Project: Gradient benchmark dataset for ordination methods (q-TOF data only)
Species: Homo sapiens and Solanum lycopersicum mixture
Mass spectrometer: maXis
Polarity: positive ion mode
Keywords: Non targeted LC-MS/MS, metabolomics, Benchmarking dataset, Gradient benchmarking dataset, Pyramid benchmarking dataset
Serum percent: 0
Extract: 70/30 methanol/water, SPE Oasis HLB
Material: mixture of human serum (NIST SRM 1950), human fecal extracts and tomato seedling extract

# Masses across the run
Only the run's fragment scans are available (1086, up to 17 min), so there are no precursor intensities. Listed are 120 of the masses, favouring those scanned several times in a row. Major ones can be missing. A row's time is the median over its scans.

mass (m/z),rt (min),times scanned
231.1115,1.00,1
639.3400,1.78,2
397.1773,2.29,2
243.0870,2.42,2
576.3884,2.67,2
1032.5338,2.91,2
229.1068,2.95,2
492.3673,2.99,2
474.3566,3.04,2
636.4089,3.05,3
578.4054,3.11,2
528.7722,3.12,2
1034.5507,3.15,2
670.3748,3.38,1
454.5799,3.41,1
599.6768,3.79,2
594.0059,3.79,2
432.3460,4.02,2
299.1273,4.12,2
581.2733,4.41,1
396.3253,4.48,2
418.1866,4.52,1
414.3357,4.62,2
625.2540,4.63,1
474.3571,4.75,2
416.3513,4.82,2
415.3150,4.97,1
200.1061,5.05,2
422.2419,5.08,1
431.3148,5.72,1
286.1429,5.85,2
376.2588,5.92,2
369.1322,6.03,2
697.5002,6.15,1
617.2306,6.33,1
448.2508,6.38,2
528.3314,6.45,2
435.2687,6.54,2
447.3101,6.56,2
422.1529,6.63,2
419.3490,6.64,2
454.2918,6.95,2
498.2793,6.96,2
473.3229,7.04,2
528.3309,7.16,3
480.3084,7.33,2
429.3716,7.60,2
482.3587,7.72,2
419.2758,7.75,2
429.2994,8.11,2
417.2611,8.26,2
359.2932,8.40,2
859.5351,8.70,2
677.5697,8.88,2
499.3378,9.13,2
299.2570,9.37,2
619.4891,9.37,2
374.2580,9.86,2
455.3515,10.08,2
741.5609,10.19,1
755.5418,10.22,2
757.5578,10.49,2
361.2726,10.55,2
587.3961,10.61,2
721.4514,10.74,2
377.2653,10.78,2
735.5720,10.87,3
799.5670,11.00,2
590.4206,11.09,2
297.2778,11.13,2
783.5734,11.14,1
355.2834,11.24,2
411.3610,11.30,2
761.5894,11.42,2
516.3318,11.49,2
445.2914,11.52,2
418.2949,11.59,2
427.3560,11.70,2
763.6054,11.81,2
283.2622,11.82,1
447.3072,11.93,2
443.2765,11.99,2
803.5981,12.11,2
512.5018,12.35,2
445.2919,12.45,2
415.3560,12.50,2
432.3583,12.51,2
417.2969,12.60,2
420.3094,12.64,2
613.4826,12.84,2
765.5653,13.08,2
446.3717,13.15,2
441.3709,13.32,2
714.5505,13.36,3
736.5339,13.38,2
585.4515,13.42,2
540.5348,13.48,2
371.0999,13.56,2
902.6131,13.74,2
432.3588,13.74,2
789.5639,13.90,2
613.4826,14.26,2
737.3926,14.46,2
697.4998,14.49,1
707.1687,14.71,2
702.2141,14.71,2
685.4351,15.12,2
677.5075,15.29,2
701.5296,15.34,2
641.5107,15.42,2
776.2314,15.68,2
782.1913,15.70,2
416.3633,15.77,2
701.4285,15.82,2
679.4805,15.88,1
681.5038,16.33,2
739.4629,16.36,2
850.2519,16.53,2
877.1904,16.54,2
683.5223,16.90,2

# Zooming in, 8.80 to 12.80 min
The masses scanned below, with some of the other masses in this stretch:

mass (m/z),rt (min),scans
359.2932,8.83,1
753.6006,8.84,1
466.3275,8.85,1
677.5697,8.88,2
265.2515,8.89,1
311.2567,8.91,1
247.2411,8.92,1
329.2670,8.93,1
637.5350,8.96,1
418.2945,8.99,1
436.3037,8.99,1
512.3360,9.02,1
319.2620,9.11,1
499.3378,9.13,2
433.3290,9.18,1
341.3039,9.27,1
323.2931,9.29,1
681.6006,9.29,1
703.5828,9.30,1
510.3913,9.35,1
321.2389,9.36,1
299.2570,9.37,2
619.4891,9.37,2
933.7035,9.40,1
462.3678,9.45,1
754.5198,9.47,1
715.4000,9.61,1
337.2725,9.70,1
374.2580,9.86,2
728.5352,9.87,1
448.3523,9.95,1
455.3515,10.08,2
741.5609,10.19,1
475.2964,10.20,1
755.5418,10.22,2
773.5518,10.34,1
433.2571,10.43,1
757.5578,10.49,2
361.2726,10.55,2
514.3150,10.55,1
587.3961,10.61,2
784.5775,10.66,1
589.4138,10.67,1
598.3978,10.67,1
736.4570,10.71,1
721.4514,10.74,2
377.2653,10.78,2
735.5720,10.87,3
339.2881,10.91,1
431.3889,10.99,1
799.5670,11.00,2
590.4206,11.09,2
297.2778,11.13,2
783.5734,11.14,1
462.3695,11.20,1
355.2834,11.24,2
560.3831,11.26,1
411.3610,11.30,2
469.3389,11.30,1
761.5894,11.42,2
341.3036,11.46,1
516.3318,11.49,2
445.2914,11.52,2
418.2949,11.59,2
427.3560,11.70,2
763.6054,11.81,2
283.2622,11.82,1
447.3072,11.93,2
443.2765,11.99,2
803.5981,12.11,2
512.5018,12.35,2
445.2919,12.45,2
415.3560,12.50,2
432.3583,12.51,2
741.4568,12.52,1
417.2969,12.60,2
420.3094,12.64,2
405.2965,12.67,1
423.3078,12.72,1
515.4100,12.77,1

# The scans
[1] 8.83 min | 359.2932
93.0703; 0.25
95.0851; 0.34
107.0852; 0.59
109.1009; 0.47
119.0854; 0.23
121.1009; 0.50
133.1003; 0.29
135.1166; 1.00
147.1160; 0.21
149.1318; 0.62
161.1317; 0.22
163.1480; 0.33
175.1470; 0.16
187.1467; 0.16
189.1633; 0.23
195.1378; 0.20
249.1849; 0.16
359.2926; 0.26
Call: Ion formula C24H39O2+; adduct and structure open.
Peak assignments:
  93.0703 = C7H9+
  95.0851 = C7H11+
  107.0852 = C8H11+
  109.1009 = C8H13+
  119.0854 = C9H11+
  121.1009 = C9H13+
  133.1003 = C10H13+
  135.1166 = C10H15+
  147.1160 = C11H15+
  149.1318 = C11H17+
  161.1317 = C12H17+
  163.1480 = C12H19+
  175.1470 = C13H19+
  187.1467 = C14H19+
  189.1633 = C14H21+
  195.1378 = C12H19O2+
  249.1849 = C16H25O2+
  359.2926 = C24H39O2+ (precursor)

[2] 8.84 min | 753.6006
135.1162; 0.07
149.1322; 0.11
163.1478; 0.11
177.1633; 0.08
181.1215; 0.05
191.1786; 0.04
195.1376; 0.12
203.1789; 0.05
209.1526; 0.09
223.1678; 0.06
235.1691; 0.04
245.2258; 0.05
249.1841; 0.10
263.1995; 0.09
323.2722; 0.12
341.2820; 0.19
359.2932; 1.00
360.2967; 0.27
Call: Ion formula C48H81O6+; adduct and structure open. Likely class: Steroids and steroid derivatives.
Peak assignments:
  135.1162 = C10H15+
  149.1322 = C11H17+
  163.1478 = C12H19+
  177.1633 = C13H21+
  181.1215 = C11H17O2+
  191.1786 = C14H23+
  195.1376 = C12H19O2+
  203.1789 = C15H23+
  209.1526 = C13H21O2+
  223.1678 = C14H23O2+
  235.1691 = C15H23O2+
  245.2258 = C18H29+
  249.1841 = C16H25O2+
  263.1995 = C17H27O2+
  323.2722 = C24H35+
  341.2820 = C24H37O+
  359.2932 = C24H39O2+

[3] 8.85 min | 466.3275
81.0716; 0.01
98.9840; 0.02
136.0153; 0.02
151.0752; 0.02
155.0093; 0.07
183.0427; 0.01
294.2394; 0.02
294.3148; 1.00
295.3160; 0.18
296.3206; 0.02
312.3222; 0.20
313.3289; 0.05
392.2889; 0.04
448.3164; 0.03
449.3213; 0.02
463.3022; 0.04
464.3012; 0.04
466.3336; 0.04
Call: LPE O-18:1, C23H48NO6P, [M+H]+ (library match). The chain is known only by its carbons and double bonds.
Peak assignments:
  155.0093 = C3H8O5P+
  294.3148 = C20H40N+
  448.3164 = C23H47NO5P+ (loss of H2O)
  466.3336 = C23H49NO6P+ (precursor)

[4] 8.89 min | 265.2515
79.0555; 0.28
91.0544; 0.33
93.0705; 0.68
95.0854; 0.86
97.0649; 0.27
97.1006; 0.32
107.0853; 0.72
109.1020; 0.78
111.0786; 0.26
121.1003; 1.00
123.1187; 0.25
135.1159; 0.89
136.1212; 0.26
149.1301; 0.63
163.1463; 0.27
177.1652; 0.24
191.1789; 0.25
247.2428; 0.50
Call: Ion formula C18H33O+; adduct and structure open. This ion alone may not settle the call.
Peak assignments:
  91.0544 = C7H7+
  93.0705 = C7H9+
  95.0854 = C7H11+
  97.0649 = C6H9O+
  97.1006 = C7H13+
  107.0853 = C8H11+
  121.1003 = C9H13+
  135.1159 = C10H15+
  191.1789 = C14H23+ (loss of C4H10O)

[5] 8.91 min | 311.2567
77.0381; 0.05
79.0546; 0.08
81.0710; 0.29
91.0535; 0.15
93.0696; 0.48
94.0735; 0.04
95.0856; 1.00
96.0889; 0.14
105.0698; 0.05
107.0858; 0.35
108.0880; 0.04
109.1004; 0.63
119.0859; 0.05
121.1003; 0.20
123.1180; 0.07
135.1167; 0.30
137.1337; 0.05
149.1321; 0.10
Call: Ion formula C19H35O3+; adduct and structure open.
Peak assignments:
  77.0381 = C6H5+
  79.0546 = C6H7+
  91.0535 = C7H7+
  93.0696 = C7H9+
  95.0856 = C7H11+
  105.0698 = C8H9+
  107.0858 = C8H11+
  109.1004 = C8H13+
  119.0859 = C9H11+
  121.1003 = C9H13+
  135.1167 = C10H15+
  149.1321 = C11H17+

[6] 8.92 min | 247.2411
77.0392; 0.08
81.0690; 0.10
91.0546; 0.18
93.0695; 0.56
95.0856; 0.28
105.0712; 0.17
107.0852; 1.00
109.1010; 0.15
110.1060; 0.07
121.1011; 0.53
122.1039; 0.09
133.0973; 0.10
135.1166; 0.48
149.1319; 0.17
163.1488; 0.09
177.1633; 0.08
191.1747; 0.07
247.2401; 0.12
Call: Ion formula C18H31+; adduct and structure open.
Peak assignments:
  77.0392 = C6H5+
  81.0690 = C6H9+
  91.0546 = C7H7+
  93.0695 = C7H9+
  95.0856 = C7H11+
  107.0852 = C8H11+
  109.1010 = C8H13+
  121.1011 = C9H13+
  135.1166 = C10H15+
  149.1319 = C11H17+ (loss of C7H14)
  177.1633 = C13H21+ (loss of C5H10)
  247.2401 = C18H31+ (precursor)

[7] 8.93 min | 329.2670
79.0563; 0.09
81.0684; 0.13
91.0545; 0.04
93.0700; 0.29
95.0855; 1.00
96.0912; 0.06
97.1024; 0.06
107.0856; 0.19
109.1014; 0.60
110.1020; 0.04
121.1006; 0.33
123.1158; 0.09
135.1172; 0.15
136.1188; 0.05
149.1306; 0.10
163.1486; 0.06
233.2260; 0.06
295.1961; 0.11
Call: C19H36O4, [M+H]+: 1,2-dihydroxyheptadec-16-en-4-yl acetate or an isomer (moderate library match). C=CCCCCCCCCCCCC(CC(O)CO)OC(C)=O Could also be Avocadene 2-acetate.
Peak assignments:
  91.0545 = C7H7+
  93.0700 = C7H9+
  95.0855 = C7H11+
  107.0856 = C8H11+
  109.1014 = C8H13+
  121.1006 = C9H13+
  123.1158 = C9H15+
  135.1172 = C10H15+
  163.1486 = C12H19+
  233.2260 = C17H29+

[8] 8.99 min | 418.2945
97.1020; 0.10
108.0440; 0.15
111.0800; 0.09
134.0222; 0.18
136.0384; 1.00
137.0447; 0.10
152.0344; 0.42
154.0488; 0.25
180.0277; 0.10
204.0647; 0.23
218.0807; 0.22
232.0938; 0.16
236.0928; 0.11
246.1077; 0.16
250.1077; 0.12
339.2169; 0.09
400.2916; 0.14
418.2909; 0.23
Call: Likely formula C25H39NO4 ([M+H]+, ion C25H40NO4+). Likely class: Benzene and substituted derivatives.
Peak assignments:
  108.0440 = C6H6NO+
  111.0800 = C7H11O+
  136.0384 = C7H6NO2+
  152.0344 = C7H6NO3+
  154.0488 = C7H8NO3+
  204.0647 = C11H10NO3+
  218.0807 = C12H12NO3+
  250.1077 = C13H16NO4+
  418.2909 = C25H40NO4+ (precursor)

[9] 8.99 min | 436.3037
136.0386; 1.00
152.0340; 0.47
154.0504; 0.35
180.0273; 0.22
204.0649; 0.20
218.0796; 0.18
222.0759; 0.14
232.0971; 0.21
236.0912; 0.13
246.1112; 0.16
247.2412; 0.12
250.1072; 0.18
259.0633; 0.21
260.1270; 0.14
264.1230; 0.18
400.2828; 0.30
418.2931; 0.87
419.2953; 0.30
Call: Ion formula C25H42NO5+; adduct and structure open.
Peak assignments:
  136.0386 = C7H6NO2+
  152.0340 = C7H6NO3+
  154.0504 = C7H8NO3+
  204.0649 = C11H10NO3+
  222.0759 = C11H12NO4+
  232.0971 = C13H14NO3+
  236.0912 = C12H14NO4+
  247.2412 = C18H31+
  250.1072 = C13H16NO4+
  264.1230 = C14H18NO4+
  400.2828 = C25H38NO3+ (loss of 2 H2O)
  418.2931 = C25H40NO4+ (loss of H2O)

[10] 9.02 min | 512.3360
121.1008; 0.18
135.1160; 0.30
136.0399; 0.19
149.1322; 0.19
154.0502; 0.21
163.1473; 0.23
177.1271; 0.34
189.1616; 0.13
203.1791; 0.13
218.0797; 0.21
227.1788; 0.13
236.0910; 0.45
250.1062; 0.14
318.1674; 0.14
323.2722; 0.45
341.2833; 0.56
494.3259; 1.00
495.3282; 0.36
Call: Ion formula C31H46NO5+; adduct and structure open. Likely class: Steroids and steroid derivatives.
Peak assignments:
  121.1008 = C9H13+
  135.1160 = C10H15+
  136.0399 = C7H6NO2+
  149.1322 = C11H17+
  154.0502 = C7H8NO3+
  163.1473 = C12H19+
  177.1271 = C12H17O+
  203.1791 = C15H23+
  218.0797 = C12H12NO3+
  227.1788 = C17H23+
  236.0910 = C12H14NO4+
  250.1062 = C13H16NO4+
  323.2722 = C24H35+
  341.2833 = C24H37O+
  494.3259 = C31H44NO4+ (loss of H2O)

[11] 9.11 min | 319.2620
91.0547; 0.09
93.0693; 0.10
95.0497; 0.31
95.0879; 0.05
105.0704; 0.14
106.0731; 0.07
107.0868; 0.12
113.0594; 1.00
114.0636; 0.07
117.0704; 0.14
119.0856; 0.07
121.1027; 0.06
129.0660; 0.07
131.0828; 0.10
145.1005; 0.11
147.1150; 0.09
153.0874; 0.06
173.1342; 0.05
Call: Ion formula C21H35O2+; adduct and structure open.
Peak assignments:
  91.0547 = C7H7+
  93.0693 = C7H9+
  95.0497 = C6H7O+
  105.0704 = C8H9+
  113.0594 = C6H9O2+
  117.0704 = C9H9+
  119.0856 = C9H11+
  145.1005 = C11H13+

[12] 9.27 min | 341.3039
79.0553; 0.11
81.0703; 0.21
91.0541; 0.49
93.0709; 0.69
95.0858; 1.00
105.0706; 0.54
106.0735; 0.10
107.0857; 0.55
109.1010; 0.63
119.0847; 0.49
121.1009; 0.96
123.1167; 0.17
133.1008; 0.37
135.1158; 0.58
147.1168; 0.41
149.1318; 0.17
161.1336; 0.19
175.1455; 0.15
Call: Likely formula C21H40O3 ([M+H]+, ion C21H41O3+).
Peak assignments:
  81.0703 = C6H9+
  91.0541 = C7H7+
  95.0858 = C7H11+
  107.0857 = C8H11+
  109.1010 = C8H13+
  119.0847 = C9H11+
  121.1009 = C9H13+
  123.1167 = C9H15+
  133.1008 = C10H13+
  135.1158 = C10H15+
  147.1168 = C11H15+
  149.1318 = C11H17+

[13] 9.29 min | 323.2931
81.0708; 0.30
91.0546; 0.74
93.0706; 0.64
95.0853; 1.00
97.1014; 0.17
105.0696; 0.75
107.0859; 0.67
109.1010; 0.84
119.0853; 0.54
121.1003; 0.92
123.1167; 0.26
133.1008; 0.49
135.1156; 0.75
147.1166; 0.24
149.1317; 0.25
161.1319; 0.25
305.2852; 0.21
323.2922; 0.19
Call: Comes out with scan 12, and together they fit one molecule, C21H40O3, as [M+H]+ there and [M+H-H2O]+ here. The ion is then C21H39O2+.
Peak assignments:
  91.0546 = C7H7+
  93.0706 = C7H9+
  95.0853 = C7H11+
  97.1014 = C7H13+
  105.0696 = C8H9+
  107.0859 = C8H11+
  109.1010 = C8H13+
  119.0853 = C9H11+
  121.1003 = C9H13+
  123.1167 = C9H15+
  133.1008 = C10H13+
  135.1156 = C10H15+
  147.1166 = C11H15+
  149.1317 = C11H17+
  161.1319 = C12H17+
  323.2922 = C21H39O2+ (precursor)

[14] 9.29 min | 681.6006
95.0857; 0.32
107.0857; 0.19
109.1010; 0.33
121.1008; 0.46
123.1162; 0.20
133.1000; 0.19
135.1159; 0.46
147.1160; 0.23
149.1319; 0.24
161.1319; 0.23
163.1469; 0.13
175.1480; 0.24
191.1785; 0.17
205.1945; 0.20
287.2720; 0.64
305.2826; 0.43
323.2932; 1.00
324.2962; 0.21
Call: Elutes with scan 12, and the two masses fit one molecule, C21H40O3, as [M+H]+ there and [2M+H]+ here. So this ion is probably C42H81O6+.
Peak assignments:
  95.0857 = C7H11+
  107.0857 = C8H11+
  109.1010 = C8H13+
  121.1008 = C9H13+
  123.1162 = C9H15+
  133.1000 = C10H13+
  135.1159 = C10H15+
  147.1160 = C11H15+
  149.1319 = C11H17+
  161.1319 = C12H17+
  163.1469 = C12H19+
  175.1480 = C13H19+
  191.1785 = C14H23+
  205.1945 = C15H25+
  287.2720 = C21H35+
  305.2826 = C21H37O+
  323.2932 = C21H39O2+

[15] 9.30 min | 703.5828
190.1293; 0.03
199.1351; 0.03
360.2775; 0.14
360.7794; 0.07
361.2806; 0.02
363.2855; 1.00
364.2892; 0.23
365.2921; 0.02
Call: Appears at about the same time as scan 12, and the two masses fit one molecule, C21H40O3, as [M+H]+ there and [2M+Na]+ here. The ion is then C42H80NaO6+.
Peak assignments:
  363.2855 = C21H40NaO3+

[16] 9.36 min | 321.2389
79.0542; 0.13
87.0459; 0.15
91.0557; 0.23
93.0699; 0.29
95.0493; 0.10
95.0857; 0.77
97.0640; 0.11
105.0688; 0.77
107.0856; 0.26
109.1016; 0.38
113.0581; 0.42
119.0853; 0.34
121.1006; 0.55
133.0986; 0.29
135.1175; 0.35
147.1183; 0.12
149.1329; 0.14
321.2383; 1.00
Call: Ion formula C18H34NaO3+; adduct and structure open.
Peak assignments:
  79.0542 = C6H7+
  93.0699 = C7H9+
  95.0493 = C6H7O+
  95.0857 = C7H11+
  97.0640 = C6H9O+
  105.0688 = C8H9+
  107.0856 = C8H11+
  109.1016 = C8H13+
  119.0853 = C9H11+
  121.1006 = C9H13+
  149.1329 = C11H17+
  321.2383 = C18H34NaO3+ (precursor)
Structure candidates for C18H34O3 [M+Na]+, most likely first:
  rosaprostol, CCCCCCC1CCC(O)C1CCCCCCC(=O)O 6%
  not listed 94%

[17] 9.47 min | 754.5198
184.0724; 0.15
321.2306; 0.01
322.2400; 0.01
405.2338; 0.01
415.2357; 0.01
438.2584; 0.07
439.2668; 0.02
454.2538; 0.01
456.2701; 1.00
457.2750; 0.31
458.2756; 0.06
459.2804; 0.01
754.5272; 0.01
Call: Formula candidates: C43H73NNaO8+ 0.14.

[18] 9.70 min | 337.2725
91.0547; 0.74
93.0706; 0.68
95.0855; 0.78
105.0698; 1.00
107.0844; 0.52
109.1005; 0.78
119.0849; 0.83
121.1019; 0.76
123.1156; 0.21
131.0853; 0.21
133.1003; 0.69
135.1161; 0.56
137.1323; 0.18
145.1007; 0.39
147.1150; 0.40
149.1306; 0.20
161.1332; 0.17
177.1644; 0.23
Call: Ion formula C21H37O3+; adduct and structure open.
Peak assignments:
  91.0547 = C7H7+
  93.0706 = C7H9+
  95.0855 = C7H11+
  105.0698 = C8H9+
  107.0844 = C8H11+
  109.1005 = C8H13+
  119.0849 = C9H11+
  123.1156 = C9H15+
  131.0853 = C10H11+
  133.1003 = C10H13+
  135.1161 = C10H15+
  137.1323 = C10H17+
  145.1007 = C11H13+

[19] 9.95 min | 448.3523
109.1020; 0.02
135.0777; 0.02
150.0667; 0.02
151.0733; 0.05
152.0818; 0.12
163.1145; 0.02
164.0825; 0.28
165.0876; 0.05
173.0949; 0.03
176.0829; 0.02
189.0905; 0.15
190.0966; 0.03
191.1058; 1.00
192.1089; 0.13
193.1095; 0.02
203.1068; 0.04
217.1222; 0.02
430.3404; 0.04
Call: Level 4: C26H45N3O3 | [M+H]+.
Peak assignments:
  152.0818 = C7H10N3O+
  164.0825 = C10H12O2+•
  189.0905 = C12H13O2+
  191.1058 = C12H15O2+

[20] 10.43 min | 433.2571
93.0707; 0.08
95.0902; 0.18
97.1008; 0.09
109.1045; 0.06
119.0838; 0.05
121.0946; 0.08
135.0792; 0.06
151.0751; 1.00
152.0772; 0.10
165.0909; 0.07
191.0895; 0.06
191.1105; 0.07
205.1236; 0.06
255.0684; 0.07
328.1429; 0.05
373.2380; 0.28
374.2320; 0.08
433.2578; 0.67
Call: Ion formula C25H37O6+; adduct and structure open.
Peak assignments:
  97.1008 = C7H13+
  135.0792 = C9H11O+
  151.0751 = C9H11O2+
  165.0909 = C10H13O2+
  373.2380 = C23H33O4+ (loss of C2H4O2)
  433.2578 = C25H37O6+ (precursor)

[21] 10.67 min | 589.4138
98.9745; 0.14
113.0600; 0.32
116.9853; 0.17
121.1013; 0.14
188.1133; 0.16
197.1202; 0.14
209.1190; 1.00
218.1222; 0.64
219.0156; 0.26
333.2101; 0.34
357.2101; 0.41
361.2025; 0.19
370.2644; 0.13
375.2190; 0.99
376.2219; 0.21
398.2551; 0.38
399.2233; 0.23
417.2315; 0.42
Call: Fragments with one fitting formula: 121.1013 C9H13+, 113.0600 C6H9O2+.

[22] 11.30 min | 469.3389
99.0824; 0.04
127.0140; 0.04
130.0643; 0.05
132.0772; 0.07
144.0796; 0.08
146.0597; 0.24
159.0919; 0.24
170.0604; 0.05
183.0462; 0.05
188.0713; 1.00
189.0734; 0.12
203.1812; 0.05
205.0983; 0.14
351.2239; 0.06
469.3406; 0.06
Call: Lipid FA 18:1 amide of tryptophan (C29H44N2O3, [M+H]+), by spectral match.
Peak assignments:
  130.0643 = C9H8N+
  144.0796 = C10H10N+
  146.0597 = C9H8NO+
  159.0919 = C10H11N2+
  170.0604 = C11H8NO+
  469.3406 = C29H45N2O3+ (precursor)

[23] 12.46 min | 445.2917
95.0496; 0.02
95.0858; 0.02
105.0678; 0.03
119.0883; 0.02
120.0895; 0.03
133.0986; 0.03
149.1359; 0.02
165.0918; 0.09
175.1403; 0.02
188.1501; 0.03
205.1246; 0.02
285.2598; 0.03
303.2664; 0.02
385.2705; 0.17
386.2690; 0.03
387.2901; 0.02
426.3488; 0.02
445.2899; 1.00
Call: Ion formula probably C25H42NaO5+.

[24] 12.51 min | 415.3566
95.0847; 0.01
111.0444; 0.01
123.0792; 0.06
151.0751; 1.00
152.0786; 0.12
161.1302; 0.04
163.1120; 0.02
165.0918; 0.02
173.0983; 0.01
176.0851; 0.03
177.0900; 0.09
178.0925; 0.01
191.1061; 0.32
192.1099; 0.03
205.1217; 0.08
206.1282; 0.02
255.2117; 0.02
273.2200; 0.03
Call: Likely formula C28H46O2 ([M+H]+, ion C28H47O2+).
Peak assignments:
  123.0792 = C8H11O+
  151.0751 = C9H11O2+
  177.0900 = C11H13O2+
  191.1061 = C12H15O2+
  205.1217 = C13H17O2+
Structure candidates for C28H46O2 [M+H]+, most likely first:
  CC(C)=CCCC(C)CCCC(C)CCCC1(C)CCc2cc(O)c(C)c(C)c2O1 25%
  CC(C)=CCCC(C)CCCC(C)CCCC1(C)CCc2c(C)c(O)cc(C)c2O1 13%
  not listed 62%

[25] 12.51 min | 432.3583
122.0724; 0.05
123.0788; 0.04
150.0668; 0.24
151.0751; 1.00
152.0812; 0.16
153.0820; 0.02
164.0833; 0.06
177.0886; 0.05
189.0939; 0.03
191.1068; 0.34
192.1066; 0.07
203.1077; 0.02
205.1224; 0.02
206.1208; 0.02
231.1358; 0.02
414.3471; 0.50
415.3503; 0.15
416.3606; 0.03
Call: Neutral losses: H2O to 414.3471. Formula candidates: C24H51NO3P+ 0.23; C26H46N3O2+ 0.14.

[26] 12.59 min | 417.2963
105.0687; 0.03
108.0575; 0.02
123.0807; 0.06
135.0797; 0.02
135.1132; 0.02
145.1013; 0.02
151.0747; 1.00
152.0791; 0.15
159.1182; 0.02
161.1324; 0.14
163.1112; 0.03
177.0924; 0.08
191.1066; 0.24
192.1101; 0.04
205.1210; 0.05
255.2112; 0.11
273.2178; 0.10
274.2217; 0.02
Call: Fragments with one fitting formula: 161.1324 C12H17+, 123.0807 C8H11O+.

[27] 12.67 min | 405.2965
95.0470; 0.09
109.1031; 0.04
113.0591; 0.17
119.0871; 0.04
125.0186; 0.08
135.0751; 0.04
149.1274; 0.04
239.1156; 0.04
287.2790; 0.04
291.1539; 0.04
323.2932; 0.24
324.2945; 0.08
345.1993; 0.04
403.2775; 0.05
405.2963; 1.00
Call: Ion formula C23H42NaO4+; adduct and structure open. This ion alone may not settle the call.

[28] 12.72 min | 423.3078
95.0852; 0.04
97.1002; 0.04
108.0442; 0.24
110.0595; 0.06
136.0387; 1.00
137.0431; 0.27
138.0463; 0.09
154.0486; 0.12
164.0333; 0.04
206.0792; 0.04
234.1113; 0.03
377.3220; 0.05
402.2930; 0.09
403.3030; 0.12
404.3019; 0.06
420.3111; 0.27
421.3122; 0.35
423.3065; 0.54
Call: Neutral losses: HF to 403.3030. Fragments with one fitting formula: 108.0442 C6H6NO+.

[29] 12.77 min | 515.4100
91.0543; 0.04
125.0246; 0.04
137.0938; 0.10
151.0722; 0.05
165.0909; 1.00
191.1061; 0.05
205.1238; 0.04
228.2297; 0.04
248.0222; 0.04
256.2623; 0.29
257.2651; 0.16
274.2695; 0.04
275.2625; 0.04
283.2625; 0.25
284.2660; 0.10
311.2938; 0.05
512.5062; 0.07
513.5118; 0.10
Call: Ion formula probably C33H55O4+.
Peak assignments:
  165.0909 = C10H13O2+
  191.1061 = C12H15O2+
  283.2625 = C18H35O2+
  311.2938 = C20H39O2+

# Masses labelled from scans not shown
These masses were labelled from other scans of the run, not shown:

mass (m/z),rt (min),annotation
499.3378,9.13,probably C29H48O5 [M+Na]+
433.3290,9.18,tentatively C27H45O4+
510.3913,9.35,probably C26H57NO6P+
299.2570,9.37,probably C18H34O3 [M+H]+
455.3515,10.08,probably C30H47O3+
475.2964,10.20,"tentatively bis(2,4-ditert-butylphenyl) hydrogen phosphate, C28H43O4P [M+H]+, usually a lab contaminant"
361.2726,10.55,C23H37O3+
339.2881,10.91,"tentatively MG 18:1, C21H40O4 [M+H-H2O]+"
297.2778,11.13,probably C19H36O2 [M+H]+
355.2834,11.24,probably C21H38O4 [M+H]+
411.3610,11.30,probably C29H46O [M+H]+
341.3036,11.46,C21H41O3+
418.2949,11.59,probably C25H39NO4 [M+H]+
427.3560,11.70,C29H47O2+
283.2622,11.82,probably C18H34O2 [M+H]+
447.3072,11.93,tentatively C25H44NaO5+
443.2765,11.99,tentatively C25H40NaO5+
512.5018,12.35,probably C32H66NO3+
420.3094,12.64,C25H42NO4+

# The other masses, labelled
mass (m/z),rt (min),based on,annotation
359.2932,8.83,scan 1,C24H39O2+
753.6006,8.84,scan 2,C48H81O6+
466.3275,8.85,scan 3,"putatively LPE O-18:1, C23H48NO6P [M+H]+"
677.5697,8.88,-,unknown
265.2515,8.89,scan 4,probably C18H33O+
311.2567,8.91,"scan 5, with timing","probably [M+H-H2O]+ of the molecule that gives 329.2670 (tentatively 1,2-dihydroxyheptadec-16-en-4-yl acetate or an isomer)"
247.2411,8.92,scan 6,C18H31+
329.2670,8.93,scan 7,"tentatively 1,2-dihydroxyheptadec-16-en-4-yl acetate or an isomer, C19H36O4 [M+H]+"
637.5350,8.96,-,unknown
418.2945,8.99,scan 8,probably C25H39NO4 [M+H]+
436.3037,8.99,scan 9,C25H42NO5+
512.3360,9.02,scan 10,C31H46NO5+
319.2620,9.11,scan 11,C21H35O2+
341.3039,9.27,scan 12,probably C21H40O3 [M+H]+
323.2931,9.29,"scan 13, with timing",probably [M+H-H2O]+ of the molecule that gives 341.3039 (C21H40O3)
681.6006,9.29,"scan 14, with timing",probably [2M+H]+ of the molecule that gives 341.3039 (C21H40O3)
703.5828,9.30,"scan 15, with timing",probably [2M+Na]+ of the molecule that gives 341.3039 (C21H40O3)
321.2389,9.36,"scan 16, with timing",probably [M+Na]+ of the molecule that gives 299.2570 (C18H34O3)
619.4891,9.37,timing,probably [2M+Na]+ of the molecule that gives 299.2570 (C18H34O3)
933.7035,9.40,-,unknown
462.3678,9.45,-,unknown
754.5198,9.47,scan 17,unknown
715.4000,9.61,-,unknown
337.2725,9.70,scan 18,C21H37O3+
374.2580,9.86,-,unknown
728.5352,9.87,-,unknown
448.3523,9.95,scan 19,probably C26H45N3O3 [M+H]+
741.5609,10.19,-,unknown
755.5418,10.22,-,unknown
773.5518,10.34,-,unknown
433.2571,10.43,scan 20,C25H37O6+
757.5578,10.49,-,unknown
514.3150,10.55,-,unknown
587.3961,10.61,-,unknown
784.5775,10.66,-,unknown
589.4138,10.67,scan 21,unknown
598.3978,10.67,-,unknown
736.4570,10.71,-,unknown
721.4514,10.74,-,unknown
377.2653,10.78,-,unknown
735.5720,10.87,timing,probably [2M+Na]+ of the molecule that gives 339.2881 (tentatively MG 18:1)
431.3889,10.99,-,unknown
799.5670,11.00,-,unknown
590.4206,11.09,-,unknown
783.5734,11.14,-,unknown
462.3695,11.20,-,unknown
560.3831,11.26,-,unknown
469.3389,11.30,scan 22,"putatively FA 18:1 amide of tryptophan, C29H44N2O3 [M+H]+"
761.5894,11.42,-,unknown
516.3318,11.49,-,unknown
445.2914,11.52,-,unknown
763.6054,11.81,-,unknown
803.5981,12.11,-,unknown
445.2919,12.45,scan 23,tentatively C25H42NaO5+
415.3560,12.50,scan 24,probably C28H46O2 [M+H]+
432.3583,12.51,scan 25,unknown
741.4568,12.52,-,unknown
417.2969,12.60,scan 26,unknown
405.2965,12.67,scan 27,probably C23H42NaO4+
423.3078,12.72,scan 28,unknown
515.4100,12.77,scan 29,tentatively C33H55O4+

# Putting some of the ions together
- At 8.93 min, 2 masses probably come from one molecule, tentatively 1,2-dihydroxyheptadec-16-en-4-yl acetate or an isomer (C19H36O4): 329.2670 [M+H]+ and 311.2567 [M+H-H2O]+.
- At 9.27 min, 4 masses probably come from one molecule, C21H40O3: 341.3039 [M+H]+, 323.2931 [M+H-H2O]+, 681.6006 [2M+H]+ and 703.5828 [2M+Na]+.
- At 9.37 min, 3 masses probably come from one molecule, C18H34O3: 299.2570 [M+H]+, 321.2389 [M+Na]+ and 619.4891 [2M+Na]+.
- At 10.91 min, 2 masses probably come from one molecule, tentatively MG 18:1 (C21H40O4): 339.2881 [M+H-H2O]+ and 735.5720 [2M+Na]+.